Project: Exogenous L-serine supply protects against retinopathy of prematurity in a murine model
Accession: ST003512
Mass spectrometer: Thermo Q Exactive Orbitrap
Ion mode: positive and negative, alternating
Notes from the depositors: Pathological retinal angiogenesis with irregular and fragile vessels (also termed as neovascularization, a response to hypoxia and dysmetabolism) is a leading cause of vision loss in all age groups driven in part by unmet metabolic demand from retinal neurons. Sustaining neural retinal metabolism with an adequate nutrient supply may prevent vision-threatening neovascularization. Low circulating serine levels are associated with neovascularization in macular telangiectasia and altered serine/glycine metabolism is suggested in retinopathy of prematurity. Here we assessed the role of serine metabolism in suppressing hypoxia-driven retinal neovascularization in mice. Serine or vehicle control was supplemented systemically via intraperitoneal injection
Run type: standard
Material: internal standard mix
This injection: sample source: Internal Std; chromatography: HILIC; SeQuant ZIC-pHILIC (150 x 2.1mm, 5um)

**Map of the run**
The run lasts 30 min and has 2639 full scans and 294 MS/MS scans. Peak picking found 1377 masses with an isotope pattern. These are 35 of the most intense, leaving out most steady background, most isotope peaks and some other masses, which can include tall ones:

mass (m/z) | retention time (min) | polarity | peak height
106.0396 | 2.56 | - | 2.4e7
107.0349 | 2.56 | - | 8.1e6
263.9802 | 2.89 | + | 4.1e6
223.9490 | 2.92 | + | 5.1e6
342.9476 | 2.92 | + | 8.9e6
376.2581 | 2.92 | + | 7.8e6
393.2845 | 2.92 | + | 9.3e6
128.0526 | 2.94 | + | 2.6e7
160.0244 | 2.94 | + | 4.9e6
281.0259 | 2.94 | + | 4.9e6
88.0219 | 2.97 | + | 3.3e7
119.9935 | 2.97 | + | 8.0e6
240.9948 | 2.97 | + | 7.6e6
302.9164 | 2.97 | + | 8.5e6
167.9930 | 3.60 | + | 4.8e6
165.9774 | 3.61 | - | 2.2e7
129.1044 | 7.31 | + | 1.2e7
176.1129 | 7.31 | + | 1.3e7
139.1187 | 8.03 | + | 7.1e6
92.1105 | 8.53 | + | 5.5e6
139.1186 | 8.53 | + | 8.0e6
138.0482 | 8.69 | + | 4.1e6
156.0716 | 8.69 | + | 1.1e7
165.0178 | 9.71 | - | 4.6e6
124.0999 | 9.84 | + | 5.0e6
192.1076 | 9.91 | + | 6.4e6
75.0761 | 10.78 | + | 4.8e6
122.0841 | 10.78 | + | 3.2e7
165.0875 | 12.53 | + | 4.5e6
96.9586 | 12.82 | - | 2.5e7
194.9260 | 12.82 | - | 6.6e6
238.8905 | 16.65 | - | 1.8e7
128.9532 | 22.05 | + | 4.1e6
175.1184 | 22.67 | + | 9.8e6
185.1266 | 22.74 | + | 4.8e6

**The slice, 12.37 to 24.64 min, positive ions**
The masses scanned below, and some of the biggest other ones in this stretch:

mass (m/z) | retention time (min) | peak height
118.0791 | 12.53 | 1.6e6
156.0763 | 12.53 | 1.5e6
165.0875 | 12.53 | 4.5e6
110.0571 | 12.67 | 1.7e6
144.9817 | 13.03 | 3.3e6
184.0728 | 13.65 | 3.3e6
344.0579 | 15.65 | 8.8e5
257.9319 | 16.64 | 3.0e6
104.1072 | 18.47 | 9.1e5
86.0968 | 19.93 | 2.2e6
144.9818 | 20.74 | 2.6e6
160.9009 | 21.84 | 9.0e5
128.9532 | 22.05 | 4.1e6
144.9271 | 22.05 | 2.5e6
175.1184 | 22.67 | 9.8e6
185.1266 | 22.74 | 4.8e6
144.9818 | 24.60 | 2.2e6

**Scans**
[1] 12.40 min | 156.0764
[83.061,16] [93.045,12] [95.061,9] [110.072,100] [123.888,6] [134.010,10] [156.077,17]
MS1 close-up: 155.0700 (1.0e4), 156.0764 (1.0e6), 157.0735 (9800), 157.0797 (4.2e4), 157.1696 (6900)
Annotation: Likely histidine, NC(Cc1c[nH]cn1)C(=O)O (C6H9N3O2, [M+H]+). Likely class: Carboxylic acids and derivatives.
Structure candidates for C6H9N3O2 [M+H]+, most likely first:
- histidine, NC(Cc1c[nH]cn1)C(=O)O, p=89%
- other, p=11%
Peak assignments:
- 83.061: C4H7N2+ (loss of C2H3NO2)
- 93.045: C5H5N2+ (loss of CH5NO2)
- 95.061: C5H7N2+ (loss of CH3NO2)
- 110.072: C5H8N3+ histidine immonium
- 156.077: C6H10N3O2+ (precursor)

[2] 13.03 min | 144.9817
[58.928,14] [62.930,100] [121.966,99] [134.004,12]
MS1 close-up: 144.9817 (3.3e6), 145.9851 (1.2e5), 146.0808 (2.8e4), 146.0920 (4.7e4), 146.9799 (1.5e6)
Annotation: Reads as inorganic or metal-containing ion.

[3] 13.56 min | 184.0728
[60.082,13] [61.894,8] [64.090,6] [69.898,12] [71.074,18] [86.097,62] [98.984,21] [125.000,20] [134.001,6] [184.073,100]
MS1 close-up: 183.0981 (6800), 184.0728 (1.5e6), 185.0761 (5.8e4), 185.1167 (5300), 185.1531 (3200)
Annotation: The ion is C5H15NO4P+.
Peak assignments:
- 60.082: C3H10N+
- 86.097: C5H12N+ (loss of H3PO4)
- 98.984: H4O4P+ (loss of C5H11N)
- 125.000: C2H6O4P+ (loss of C3H9N)
- 184.073: C5H15NO4P+ (precursor)

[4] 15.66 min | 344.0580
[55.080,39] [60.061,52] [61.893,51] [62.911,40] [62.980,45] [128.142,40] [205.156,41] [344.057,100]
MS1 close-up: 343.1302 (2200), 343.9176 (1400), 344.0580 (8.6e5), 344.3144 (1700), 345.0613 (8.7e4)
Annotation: The ion is C11H15NNaO10+. This ion alone may not settle the call. Much of the strong signal is not assigned to this ion.

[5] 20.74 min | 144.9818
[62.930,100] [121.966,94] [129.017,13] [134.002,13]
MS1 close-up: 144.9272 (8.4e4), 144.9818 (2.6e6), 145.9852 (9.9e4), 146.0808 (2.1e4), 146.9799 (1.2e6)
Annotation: Reads as inorganic or metal-containing ion.

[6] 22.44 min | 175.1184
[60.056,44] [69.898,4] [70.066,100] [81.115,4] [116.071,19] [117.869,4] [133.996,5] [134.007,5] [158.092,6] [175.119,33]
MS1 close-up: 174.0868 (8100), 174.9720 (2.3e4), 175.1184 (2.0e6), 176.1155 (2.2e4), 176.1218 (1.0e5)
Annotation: Tentatively Arginine, NC(N)=NCCCC(N)C(=O)O (C6H14N4O2, [M+H]+). Likely class: Carboxylic acids and derivatives.
Structure candidates for C6H14N4O2 [M+H]+, most likely first:
- Arginine, NC(N)=NCCCC(N)C(=O)O, p=67%
- other, p=33%
Peak assignments:
- 70.066: C4H8N+
- 116.071: C5H10NO2+ (loss of CH5N3)
- 158.092: C6H12N3O2+ (loss of NH3)
- 175.119: C6H15N4O2+ (precursor)

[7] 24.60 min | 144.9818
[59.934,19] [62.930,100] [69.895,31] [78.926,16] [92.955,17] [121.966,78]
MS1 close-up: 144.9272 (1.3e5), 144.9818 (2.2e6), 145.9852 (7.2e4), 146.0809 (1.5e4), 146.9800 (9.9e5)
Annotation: Reads as inorganic or metal-containing ion.

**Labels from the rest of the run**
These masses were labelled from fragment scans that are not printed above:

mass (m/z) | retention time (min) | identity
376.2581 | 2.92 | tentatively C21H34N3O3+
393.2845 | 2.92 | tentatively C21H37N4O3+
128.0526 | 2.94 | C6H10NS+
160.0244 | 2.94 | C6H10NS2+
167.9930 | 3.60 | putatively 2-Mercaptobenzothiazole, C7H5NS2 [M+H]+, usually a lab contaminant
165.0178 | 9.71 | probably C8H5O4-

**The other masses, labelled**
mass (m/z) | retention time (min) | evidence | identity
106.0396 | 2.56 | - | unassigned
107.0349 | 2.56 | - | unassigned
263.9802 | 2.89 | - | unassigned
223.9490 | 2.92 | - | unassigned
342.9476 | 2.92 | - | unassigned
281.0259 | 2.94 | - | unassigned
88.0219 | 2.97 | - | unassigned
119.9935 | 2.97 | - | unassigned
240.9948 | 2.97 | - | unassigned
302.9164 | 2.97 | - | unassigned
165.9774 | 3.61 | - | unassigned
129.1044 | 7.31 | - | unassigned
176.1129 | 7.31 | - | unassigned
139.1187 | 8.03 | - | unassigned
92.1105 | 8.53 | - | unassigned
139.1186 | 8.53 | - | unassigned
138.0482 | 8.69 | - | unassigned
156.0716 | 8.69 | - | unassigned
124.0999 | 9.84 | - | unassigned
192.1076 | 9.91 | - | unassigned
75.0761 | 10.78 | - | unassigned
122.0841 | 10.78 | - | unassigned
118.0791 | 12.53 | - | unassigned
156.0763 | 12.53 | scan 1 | likely histidine, C6H9N3O2 [M+H]+
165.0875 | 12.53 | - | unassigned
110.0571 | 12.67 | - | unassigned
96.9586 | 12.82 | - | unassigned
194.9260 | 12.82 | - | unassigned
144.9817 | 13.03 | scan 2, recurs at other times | probably an inorganic or metal-containing ion (perhaps background, or a peak's tail)
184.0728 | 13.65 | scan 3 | C5H15NO4P+
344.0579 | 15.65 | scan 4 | probably C11H15NNaO10+ (the spectrum may be mixed)
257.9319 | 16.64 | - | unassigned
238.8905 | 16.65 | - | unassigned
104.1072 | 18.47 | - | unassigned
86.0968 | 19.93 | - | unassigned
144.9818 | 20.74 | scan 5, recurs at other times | probably an inorganic or metal-containing ion (perhaps background, or a peak's tail)
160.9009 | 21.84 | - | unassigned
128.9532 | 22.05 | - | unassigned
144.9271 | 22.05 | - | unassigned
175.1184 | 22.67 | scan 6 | tentatively Arginine, C6H14N4O2 [M+H]+
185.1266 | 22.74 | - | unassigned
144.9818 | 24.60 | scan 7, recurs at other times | probably an inorganic or metal-containing ion (perhaps background, or a peak's tail)